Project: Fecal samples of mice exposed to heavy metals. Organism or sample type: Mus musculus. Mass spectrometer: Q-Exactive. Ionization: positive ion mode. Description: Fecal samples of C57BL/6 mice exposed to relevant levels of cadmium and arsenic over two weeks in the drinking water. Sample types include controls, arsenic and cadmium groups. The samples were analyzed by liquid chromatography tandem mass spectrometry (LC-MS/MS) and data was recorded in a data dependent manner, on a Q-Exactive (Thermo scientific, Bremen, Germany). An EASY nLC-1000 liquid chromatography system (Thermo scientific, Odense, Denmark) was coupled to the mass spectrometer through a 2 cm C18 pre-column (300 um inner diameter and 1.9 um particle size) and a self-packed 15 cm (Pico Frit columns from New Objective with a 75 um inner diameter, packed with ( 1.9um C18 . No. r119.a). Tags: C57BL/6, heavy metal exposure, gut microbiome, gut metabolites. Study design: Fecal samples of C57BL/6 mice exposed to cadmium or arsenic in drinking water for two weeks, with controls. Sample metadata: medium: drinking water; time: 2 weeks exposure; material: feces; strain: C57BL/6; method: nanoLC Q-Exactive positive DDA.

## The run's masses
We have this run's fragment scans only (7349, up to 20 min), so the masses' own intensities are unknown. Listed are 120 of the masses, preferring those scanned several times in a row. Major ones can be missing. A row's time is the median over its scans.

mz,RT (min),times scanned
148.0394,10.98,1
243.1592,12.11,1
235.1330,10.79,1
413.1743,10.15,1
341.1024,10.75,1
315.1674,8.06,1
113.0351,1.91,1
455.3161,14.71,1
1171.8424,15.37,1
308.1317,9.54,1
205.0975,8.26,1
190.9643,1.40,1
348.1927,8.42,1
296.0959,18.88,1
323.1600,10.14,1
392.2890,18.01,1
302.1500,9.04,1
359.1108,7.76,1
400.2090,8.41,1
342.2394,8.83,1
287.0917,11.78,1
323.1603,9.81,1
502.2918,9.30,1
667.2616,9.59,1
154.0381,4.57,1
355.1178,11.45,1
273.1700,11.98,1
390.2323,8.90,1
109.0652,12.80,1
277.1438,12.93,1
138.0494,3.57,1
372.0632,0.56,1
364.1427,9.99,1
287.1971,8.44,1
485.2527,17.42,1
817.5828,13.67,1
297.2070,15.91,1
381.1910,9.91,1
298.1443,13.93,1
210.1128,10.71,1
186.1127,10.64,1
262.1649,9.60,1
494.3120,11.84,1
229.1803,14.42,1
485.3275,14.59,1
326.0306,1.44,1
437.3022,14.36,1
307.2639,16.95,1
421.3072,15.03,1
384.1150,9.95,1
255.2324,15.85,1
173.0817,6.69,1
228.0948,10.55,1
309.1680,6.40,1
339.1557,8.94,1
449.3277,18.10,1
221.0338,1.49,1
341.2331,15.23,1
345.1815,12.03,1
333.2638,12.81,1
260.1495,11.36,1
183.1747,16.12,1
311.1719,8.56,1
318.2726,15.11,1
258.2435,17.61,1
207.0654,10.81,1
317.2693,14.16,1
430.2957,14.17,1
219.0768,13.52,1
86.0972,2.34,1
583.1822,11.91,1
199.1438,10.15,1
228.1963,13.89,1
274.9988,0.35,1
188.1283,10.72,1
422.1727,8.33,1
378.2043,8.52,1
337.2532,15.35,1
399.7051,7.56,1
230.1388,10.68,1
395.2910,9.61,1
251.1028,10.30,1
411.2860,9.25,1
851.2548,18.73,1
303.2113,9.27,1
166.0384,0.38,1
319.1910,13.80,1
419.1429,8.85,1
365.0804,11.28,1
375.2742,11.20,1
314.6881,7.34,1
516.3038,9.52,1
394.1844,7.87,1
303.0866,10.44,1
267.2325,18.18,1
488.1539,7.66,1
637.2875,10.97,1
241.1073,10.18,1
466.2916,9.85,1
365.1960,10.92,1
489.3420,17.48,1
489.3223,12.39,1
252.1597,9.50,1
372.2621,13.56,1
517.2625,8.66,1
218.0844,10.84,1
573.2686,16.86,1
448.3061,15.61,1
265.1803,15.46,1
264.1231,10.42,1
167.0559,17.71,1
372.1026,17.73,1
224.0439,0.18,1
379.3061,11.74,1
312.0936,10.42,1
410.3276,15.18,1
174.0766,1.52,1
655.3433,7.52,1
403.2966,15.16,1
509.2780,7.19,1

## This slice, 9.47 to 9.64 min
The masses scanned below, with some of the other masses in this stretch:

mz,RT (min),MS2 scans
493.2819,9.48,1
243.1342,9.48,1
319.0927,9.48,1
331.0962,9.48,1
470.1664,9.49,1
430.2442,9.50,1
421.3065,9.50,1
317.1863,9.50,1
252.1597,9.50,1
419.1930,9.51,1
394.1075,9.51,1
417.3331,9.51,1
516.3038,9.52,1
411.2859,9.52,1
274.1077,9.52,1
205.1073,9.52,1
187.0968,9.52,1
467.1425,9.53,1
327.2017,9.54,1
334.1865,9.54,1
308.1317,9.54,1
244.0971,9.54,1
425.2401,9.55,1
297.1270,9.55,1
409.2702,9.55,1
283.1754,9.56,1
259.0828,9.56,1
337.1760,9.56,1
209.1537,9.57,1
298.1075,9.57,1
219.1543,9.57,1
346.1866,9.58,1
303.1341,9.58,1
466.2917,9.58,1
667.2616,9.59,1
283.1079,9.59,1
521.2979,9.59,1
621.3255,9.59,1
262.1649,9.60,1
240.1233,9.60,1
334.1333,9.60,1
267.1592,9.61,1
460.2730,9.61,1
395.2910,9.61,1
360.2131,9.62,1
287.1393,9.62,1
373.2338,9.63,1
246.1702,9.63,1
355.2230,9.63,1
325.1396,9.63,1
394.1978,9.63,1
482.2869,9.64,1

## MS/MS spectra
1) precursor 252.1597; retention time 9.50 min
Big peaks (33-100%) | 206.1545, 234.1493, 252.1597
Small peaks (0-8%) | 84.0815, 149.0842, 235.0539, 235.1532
Composition C14H22NO3+; not identified further. Confidence 1.00.
Peak assignments:
  252.1597 precursor
  234.1493 C14H20NO2+ (loss of H2O)
  206.1545 C13H20NO+ (loss of CH2O2)

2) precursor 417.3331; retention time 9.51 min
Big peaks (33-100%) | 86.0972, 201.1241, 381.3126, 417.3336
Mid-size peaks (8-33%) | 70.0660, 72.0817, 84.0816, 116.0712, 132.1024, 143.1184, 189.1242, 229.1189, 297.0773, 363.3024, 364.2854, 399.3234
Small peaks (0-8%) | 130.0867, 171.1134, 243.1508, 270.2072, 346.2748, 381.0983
Likely formula C22H44N2O5 ([M+H]+, ion C22H45N2O5+). Confidence 0.74.
Peak assignments:
  417.3336 precursor
  399.3234 C22H43N2O4+ (loss of H2O)
  381.3126 C22H41N2O3+ (loss of 2 H2O)
  364.2854 C22H38NO3+ (loss of 2 H2O + NH3)
  363.3024 C22H39N2O2+ (loss of 3 H2O)
  346.2748 C22H36NO2+
  270.2072 C15H28NO3+ (loss of C7H17NO2)
  229.1189 C10H17N2O4+
  201.1241 C9H17N2O3+
  189.1242 C8H17N2O3+
  171.1134 C8H15N2O2+
  143.1184 C7H15N2O+
  132.1024 C6H14NO2+
  130.0867 C6H12NO2+
  116.0712 C5H10NO2+
  86.0972 C5H12N+
  84.0816 C5H10N+
  72.0817 C4H10N+
  70.0660 C4H8N+

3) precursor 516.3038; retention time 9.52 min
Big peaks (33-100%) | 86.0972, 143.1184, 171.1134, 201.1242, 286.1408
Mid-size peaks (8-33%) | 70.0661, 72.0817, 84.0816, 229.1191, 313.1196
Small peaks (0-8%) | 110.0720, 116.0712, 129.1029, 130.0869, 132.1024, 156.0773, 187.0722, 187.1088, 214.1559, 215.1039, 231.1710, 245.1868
Likely formula C23H41N5O8 ([M+H]+, ion C23H42N5O8+). Confidence 1.00.
Peak assignments:
  286.1408 C12H20N3O5+
  231.1710 C11H23N2O3+
  229.1191 C10H17N2O4+
  214.1559 C10H20N3O2+
  201.1242 C9H17N2O3+
  187.1088 C8H15N2O3+
  171.1134 C8H15N2O2+
  156.0773 C6H10N3O2+
  143.1184 C7H15N2O+
  130.0869 C6H12NO2+
  129.1029 C6H13N2O+
  116.0712 C5H10NO2+
  110.0720 C5H8N3+
  86.0972 C5H12N+
  84.0816 C5H10N+
  72.0817 C4H10N+
  70.0661 C4H8N+

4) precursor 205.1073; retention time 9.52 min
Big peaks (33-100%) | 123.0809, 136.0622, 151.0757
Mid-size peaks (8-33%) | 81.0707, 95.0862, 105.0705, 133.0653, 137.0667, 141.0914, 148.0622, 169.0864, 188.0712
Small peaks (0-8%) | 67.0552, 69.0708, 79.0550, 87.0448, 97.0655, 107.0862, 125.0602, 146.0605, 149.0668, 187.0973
Likely formula C9H16O5 ([M+H]+, ion C9H17O5+). Confidence 0.98.
Peak assignments:
  187.0973 C9H15O4+ (loss of H2O)
  169.0864 C9H13O3+ (loss of 2 H2O)
  151.0757 C9H11O2+ (loss of 3 H2O)
  141.0914 C8H13O2+ (loss of CH2O2 + H2O)
  133.0653 C9H9O+
  123.0809 C8H11O+
  105.0705 C8H9+
  95.0862 C7H11+ (loss of C2H6O5)
  81.0707 C6H9+ (loss of C3H8O5)
  79.0550 C6H7+
  69.0708 C5H9+ (loss of C4H8O5)

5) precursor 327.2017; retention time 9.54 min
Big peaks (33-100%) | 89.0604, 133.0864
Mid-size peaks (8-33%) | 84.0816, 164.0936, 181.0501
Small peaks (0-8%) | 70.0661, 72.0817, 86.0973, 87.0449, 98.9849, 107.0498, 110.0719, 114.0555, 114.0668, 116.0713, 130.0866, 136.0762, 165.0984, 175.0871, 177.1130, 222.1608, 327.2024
Best structure, with high confidence: heptaethylene glycol, OCCOCCOCCOCCOCCOCCOCCO (C14H30O8, [M+H]+). Confidence 0.94.
Possible structures for C14H30O8 [M+H]+ (probability):
  94% heptaethylene glycol, OCCOCCOCCOCCOCCOCCOCCO
  6% not listed
Peak assignments:
  327.2024 precursor
  133.0864 C6H13O3+ (loss of C8H18O5)
  89.0604 C4H9O2+

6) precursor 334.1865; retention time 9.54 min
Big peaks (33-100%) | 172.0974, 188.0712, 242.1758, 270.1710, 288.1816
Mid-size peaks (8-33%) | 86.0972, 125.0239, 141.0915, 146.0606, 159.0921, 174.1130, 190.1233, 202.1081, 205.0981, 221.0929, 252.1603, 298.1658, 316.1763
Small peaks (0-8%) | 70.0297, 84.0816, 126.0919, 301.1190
Likely formula C15H27NO7 ([M+H]+, ion C15H28NO7+). Confidence 0.97.
Peak assignments:
  316.1763 C15H26NO6+ (loss of H2O)
  298.1658 C15H24NO5+ (loss of 2 H2O)
  288.1816 C14H26NO5+ (loss of CH2O2)
  270.1710 C14H24NO4+ (loss of CH2O2 + H2O)
  252.1603 C14H22NO3+
  242.1758 C13H24NO3+ (loss of C2H4O4)
  202.1081 C9H16NO4+ (loss of C6H12O3)
  190.1233 C12H16NO+
  174.1130 C8H16NO3+ (loss of C7H12O4)
  172.0974 C8H14NO3+ (loss of C7H14O4)
  146.0606 C9H8NO+
  141.0915 C8H13O2+ (loss of C7H15NO5)
  126.0919 C7H12NO+
  125.0239 C6H5O3+
  86.0972 C5H12N+
  84.0816 C5H10N+
  70.0297 C3H4NO+

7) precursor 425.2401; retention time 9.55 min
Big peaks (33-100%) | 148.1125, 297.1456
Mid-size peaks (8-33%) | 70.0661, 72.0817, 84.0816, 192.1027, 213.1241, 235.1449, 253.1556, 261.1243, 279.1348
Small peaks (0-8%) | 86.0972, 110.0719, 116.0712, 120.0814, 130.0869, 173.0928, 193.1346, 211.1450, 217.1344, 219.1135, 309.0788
Likely formula C20H32N4O6 ([M+H]+, ion C20H33N4O6+). This scan alone may not settle the call. Confidence 0.91.
Peak assignments:
  297.1456 C14H21N2O5+ (loss of C6H12N2O)
  279.1348 C14H19N2O4+ (loss of C6H14N2O2)
  261.1243 C14H17N2O3+ (loss of C6H16N2O3)
  253.1556 C13H21N2O3+ (loss of C7H12N2O3)
  235.1449 C13H19N2O2+ (loss of C7H14N2O4)
  217.1344 C13H17N2O+
  213.1241 C10H17N2O3+
  192.1027 C11H14NO2+
  148.1125 C10H14N+
  116.0712 C5H10NO2+
  86.0972 C5H12N+
  84.0816 C5H10N+
  72.0817 C4H10N+
  70.0661 C4H8N+

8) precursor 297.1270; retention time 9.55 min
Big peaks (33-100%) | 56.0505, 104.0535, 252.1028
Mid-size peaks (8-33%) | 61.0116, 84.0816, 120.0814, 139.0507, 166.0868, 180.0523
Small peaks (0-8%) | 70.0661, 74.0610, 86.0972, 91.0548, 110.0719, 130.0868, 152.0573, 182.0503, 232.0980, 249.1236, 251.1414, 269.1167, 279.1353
[M+H]+ of C14H20N2O3S; probably H-Met-Phe-OH, CSCCC(N)C(=O)NC(Cc1ccccc1)C(=O)O or a near isomer. Confidence 0.90.
Peak assignments:
  249.1236 C13H17N2O3+ (loss of CH4S)
  166.0868 C9H12NO2+ (loss of C5H9NOS)
  139.0507 C6H7N2O2+ (loss of C8H14OS)
  120.0814 C8H10N+ (loss of C6H11NO3S)
  104.0535 C4H10NS+ (loss of C10H11NO3)
  84.0816 C5H10N+
  74.0610 C3H8NO+
  70.0661 C4H8N+
  61.0116 C2H5S+
  56.0505 C3H6N+

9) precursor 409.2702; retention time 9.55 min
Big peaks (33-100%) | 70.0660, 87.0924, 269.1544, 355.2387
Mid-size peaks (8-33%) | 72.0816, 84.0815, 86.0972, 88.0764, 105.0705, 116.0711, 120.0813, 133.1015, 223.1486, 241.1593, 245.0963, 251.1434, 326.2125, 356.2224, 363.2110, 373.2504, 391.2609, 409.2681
Likely formula C22H36N2O5 ([M+H]+, ion C22H37N2O5+). This scan alone may not settle the call. Confidence 0.74.
Peak assignments:
  409.2681 precursor
  391.2609 C22H35N2O4+ (loss of H2O)
  373.2504 C22H33N2O3+ (loss of 2 H2O)
  356.2224 C22H30NO3+ (loss of 2 H2O + NH3)
  355.2387 C22H31N2O2+ (loss of 3 H2O)
  326.2125 C21H28NO2+
  223.1486 C17H19+
  133.1015 C10H13+
  120.0813 C8H10N+
  116.0711 C5H10NO2+
  105.0705 C8H9+
  88.0764 C4H10NO+
  87.0924 C4H11N2+
  86.0972 C5H12N+
  84.0815 C5H10N+
  72.0816 C4H10N+
  70.0660 C4H8N+

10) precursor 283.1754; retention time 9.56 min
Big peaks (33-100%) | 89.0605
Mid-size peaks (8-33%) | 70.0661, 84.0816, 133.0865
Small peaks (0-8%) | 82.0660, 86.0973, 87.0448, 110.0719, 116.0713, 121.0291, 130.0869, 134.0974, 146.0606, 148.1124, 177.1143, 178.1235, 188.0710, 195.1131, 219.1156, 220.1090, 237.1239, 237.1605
Low-mass fragments fit 116.0713 C5H10NO2+, 89.0605 C4H9O2+, 84.0816 C5H10N+, 70.0661 C4H8N+. Often a marker: 89.0605 (polyethylene glycol unit); isomers are possible.

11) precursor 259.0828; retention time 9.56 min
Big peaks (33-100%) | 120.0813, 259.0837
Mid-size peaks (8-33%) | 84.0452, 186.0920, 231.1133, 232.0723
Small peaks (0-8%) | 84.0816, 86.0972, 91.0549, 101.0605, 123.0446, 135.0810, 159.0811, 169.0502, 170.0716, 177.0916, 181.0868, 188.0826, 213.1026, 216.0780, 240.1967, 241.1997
Tentative formulas, best first: C12H11N4O3+, score 0.17. Mass differences fit HCN to 232.0723. Low-mass fragments fit 120.0813 C8H10N+, 84.0452 C4H6NO+. Often a marker: 120.0813 (phenylalanine immonium), 84.0452 (glutamate or glutamine fragment); isomers are possible.

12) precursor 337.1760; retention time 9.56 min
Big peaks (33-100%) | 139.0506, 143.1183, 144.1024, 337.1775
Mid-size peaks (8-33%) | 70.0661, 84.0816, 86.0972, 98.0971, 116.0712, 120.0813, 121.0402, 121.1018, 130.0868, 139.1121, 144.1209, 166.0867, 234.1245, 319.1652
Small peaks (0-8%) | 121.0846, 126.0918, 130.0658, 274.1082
Likely formula C17H24N2O5 ([M+H]+, ion C17H25N2O5+). Confidence 0.83.
Peak assignments:
  337.1775 precursor
  319.1652 C17H23N2O4+ (loss of H2O)
  274.1082 C15H16NO4+
  166.0867 C9H12NO2+ (loss of C8H13NO3)
  144.1024 C7H14NO2+ (loss of C10H11NO3)
  143.1183 C7H15N2O+ (loss of C10H10O4)
  139.1121 C9H15O+ (loss of C8H10N2O4)
  139.0506 C6H7N2O2+ (loss of C11H18O3)
  130.0868 C6H12NO2+
  130.0658 C9H8N+
  126.0918 C7H12NO+
  121.1018 C9H13+
  121.0402 C6H5N2O+
  120.0813 C8H10N+
  116.0712 C5H10NO2+
  98.0971 C6H12N+
  86.0972 C5H12N+
  84.0816 C5H10N+
  70.0661 C4H8N+

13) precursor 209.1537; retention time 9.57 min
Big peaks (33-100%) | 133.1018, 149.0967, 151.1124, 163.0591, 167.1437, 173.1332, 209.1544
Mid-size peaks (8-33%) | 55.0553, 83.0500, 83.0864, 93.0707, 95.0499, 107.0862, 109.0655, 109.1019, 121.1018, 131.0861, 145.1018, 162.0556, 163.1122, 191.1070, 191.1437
Composition C13H21O2+; not identified further. Confidence 1.00.
Peak assignments:
  209.1544 precursor
  191.1437 C13H19O+ (loss of H2O)
  173.1332 C13H17+ (loss of 2 H2O)
  167.1437 C11H19O+ (loss of C2H2O)
  163.1122 C11H15O+ (loss of C2H6O)
  151.1124 C10H15O+ (loss of C3H6O)
  149.0967 C10H13O+ (loss of C3H8O)
  145.1018 C11H13+
  133.1018 C10H13+ (loss of C3H8O2)
  131.0861 C10H11+
  121.1018 C9H13+ (loss of C4H8O2)
  109.1019 C8H13+ (loss of C5H8O2)
  109.0655 C7H9O+ (loss of C6H12O)
  107.0862 C8H11+ (loss of C5H10O2)
  95.0499 C6H7O+ (loss of C7H14O)
  93.0707 C7H9+ (loss of C6H12O2)
  83.0864 C6H11+ (loss of C7H10O2)
  83.0500 C5H7O+ (loss of C8H14O)
  55.0553 C4H7+ (loss of C9H14O2)

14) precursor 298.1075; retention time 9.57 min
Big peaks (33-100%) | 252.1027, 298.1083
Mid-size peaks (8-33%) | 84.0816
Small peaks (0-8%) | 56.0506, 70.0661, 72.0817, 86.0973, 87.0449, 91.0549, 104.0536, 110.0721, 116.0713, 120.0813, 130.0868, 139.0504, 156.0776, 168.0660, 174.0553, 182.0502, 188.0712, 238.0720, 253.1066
Tentative formulas, best first: C9H20N3O6S+, score 0.26. Mass differences fit CH2O2 to 252.1027. Low-mass fragments fit 139.0504 C6H7N2O2+, 120.0813 C8H10N+, 91.0549 C7H7+, 86.0973 C5H12N+, 84.0816 C5H10N+, 70.0661 C4H8N+, 56.0506 C3H6N+. Often a marker: 84.0816 (lysine or pipecolate immonium); isomers are possible.

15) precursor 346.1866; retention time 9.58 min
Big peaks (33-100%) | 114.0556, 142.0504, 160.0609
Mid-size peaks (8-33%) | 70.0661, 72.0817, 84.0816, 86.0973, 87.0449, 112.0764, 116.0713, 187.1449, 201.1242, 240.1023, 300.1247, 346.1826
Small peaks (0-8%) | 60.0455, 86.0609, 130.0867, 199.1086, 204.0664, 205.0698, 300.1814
Low-mass fragments fit 142.0504 C6H8NO3+, 116.0713 C5H10NO2+, 114.0556 C5H8NO2+, 112.0764 C6H10NO+, 87.0449 C4H7O2+, 86.0973 C5H12N+, 86.0609 C4H8NO+, 84.0816 C5H10N+, 72.0817 C4H10N+, 70.0661 C4H8N+, 60.0455 C2H6NO+. Often a marker: 86.0973 (leucine or isoleucine immonium); isomers are possible.

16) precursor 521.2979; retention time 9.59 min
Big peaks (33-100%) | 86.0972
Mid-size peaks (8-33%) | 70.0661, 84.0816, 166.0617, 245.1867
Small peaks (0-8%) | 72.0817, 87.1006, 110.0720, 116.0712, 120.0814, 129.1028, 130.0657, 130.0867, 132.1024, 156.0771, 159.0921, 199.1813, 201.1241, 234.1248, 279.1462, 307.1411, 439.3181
Ion formula probably C26H41N4O7+. Confidence 0.51.
Peak assignments:
  307.1411 C14H19N4O4+
  245.1867 C12H25N2O3+
  199.1813 C11H23N2O+
  166.0617 C7H8N3O2+
  159.0921 C10H11N2+
  132.1024 C6H14NO2+
  130.0867 C6H12NO2+
  120.0814 C8H10N+
  116.0712 C5H10NO2+
  110.0720 C5H8N3+
  86.0972 C5H12N+
  84.0816 C5H10N+
  72.0817 C4H10N+
  70.0661 C4H8N+

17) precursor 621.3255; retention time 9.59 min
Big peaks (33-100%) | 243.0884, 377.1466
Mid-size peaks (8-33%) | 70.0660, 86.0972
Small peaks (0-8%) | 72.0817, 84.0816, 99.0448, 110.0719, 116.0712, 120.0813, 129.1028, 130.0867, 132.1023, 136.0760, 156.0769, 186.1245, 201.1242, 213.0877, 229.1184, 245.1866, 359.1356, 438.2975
Low-mass fragments fit 120.0813 C8H10N+, 116.0712 C5H10NO2+, 86.0972 C5H12N+, 84.0816 C5H10N+, 72.0817 C4H10N+, 70.0660 C4H8N+. Often a marker: 86.0972 (leucine or isoleucine immonium); isomers are possible.

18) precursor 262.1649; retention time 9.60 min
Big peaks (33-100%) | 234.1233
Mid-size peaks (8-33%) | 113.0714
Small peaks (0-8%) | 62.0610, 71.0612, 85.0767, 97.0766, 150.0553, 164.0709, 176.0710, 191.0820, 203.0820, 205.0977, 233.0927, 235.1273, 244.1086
Ion formula probably C12H24NO5+. This scan alone may not settle the call. Much of the strong signal is not assigned to this ion.

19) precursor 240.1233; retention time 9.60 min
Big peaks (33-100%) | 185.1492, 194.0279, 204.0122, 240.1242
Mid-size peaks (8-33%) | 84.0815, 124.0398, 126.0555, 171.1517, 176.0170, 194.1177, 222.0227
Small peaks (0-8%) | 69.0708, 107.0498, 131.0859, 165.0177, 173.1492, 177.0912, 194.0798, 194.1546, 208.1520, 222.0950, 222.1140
Ion formula probably C12H18NO4+. This scan alone may not settle the call. Much of the strong signal is not assigned to this ion.

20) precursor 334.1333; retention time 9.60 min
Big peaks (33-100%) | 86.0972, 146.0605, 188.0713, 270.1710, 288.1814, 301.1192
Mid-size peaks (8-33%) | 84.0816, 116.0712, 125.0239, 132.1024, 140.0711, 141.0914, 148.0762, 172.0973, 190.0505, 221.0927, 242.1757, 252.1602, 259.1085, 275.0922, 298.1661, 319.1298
Tentative formulas, best first: C14H24NO6S+, score 0.26. Low-mass fragments fit 116.0712 C5H10NO2+, 86.0972 C5H12N+, 84.0816 C5H10N+. Often a marker: 86.0972 (leucine or isoleucine immonium), 84.0816 (lysine or pipecolate immonium); isomers are possible.

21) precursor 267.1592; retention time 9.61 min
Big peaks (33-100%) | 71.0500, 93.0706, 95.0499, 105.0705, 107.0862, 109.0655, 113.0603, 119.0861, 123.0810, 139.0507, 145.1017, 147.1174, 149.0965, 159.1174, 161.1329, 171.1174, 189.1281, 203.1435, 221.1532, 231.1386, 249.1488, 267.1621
Mass differences fit H2O to 249.1488, 2 H2O to 231.1386, CH2O2 to 221.1532, CH2O2 + H2O to 203.1435. Low-mass fragments fit 161.1329 C12H17+, 159.1174 C12H15+, 147.1174 C11H15+, 145.1017 C11H13+, 119.0861 C9H11+, 113.0603 C6H9O2+, 109.0655 C7H9O+, 107.0862 C8H11+, 105.0705 C8H9+, 95.0499 C6H7O+, 93.0706 C7H9+, 71.0500 C4H7O+.

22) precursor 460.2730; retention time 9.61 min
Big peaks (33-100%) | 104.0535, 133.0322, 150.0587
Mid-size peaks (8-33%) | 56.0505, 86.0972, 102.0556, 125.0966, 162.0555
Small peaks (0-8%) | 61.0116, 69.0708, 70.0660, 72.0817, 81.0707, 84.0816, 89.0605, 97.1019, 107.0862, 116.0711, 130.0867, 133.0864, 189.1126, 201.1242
Ion formula probably C23H42NO6S+. Confidence 0.76.
Peak assignments:
  162.0555 C9H8NO2+
  150.0587 C5H12NO2S+
  133.0322 C5H9O2S+
  125.0966 C8H13O+
  107.0862 C8H11+
  104.0535 C4H10NS+
  102.0556 C4H8NO2+
  97.1019 C7H13+
  86.0972 C5H12N+
  84.0816 C5H10N+
  72.0817 C4H10N+
  70.0660 C4H8N+
  69.0708 C5H9+
  56.0505 C3H6N+

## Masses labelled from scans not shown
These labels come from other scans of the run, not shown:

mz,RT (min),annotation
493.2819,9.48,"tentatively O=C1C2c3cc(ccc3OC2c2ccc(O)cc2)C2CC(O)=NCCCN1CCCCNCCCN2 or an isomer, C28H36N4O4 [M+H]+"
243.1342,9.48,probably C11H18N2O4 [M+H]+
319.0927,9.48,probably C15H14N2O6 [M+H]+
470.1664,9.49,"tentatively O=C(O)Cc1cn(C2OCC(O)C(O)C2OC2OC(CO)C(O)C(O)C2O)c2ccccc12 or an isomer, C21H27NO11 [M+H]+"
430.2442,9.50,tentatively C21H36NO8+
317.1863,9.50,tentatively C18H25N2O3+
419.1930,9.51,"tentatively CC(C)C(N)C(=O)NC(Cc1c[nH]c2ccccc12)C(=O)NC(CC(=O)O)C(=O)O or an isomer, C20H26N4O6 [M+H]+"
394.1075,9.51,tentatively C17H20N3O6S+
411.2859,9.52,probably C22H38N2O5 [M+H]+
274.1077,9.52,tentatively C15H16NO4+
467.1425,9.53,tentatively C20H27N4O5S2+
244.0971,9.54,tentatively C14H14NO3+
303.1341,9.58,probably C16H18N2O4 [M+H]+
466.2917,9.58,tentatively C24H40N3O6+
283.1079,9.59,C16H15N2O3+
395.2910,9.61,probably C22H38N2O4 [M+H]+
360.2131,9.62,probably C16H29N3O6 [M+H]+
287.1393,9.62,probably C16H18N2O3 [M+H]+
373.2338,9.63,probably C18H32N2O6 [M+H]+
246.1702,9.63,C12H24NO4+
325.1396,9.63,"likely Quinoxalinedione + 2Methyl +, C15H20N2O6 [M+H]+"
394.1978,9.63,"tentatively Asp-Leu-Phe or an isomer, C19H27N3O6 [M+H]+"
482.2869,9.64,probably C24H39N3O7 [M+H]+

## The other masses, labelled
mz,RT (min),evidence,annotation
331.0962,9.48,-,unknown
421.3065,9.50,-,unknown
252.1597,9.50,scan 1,C14H22NO3+
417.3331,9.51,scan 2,probably C22H44N2O5 [M+H]+
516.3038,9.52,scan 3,probably C23H41N5O8 [M+H]+
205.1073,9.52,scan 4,probably C9H16O5 [M+H]+
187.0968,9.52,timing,probably [M+H-H2O]+ of the molecule that gives 205.1073 (C9H16O5)
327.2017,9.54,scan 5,"heptaethylene glycol, C14H30O8 [M+H]+, usually a lab contaminant"
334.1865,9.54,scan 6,probably C15H27NO7 [M+H]+
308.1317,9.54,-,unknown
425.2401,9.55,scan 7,probably C20H32N4O6 [M+H]+
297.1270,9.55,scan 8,"likely H-Met-Phe-OH or an isomer, C14H20N2O3S [M+H]+"
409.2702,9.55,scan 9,probably C22H36N2O5 [M+H]+
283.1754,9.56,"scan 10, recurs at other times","unknown (perhaps background, or a peak's tail)"
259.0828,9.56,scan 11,unknown
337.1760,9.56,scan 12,probably C17H24N2O5 [M+H]+
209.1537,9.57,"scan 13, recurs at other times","C13H21O2+ (perhaps background, or a peak's tail)"
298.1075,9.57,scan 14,unknown
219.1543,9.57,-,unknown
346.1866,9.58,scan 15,unknown
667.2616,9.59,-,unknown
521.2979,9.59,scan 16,tentatively C26H41N4O7+
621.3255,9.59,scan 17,unknown
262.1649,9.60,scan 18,tentatively C12H24NO5+ (the spectrum may be mixed)
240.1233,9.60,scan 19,tentatively C12H18NO4+ (the spectrum may be mixed)
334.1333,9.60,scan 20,unknown
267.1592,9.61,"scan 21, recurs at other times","unknown (perhaps background, or a peak's tail)"
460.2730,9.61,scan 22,tentatively C23H42NO6S+
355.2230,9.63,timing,probably [M+H-H2O]+ of the molecule that gives 373.2338 (C18H32N2O6)

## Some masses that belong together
- At 9.52 min, 2 masses probably come from one molecule, C9H16O5: 205.1073 [M+H]+ and 187.0968 [M+H-H2O]+.
- At 9.63 min, 2 masses probably come from one molecule, C18H32N2O6: 373.2338 [M+H]+ and 355.2230 [M+H-H2O]+.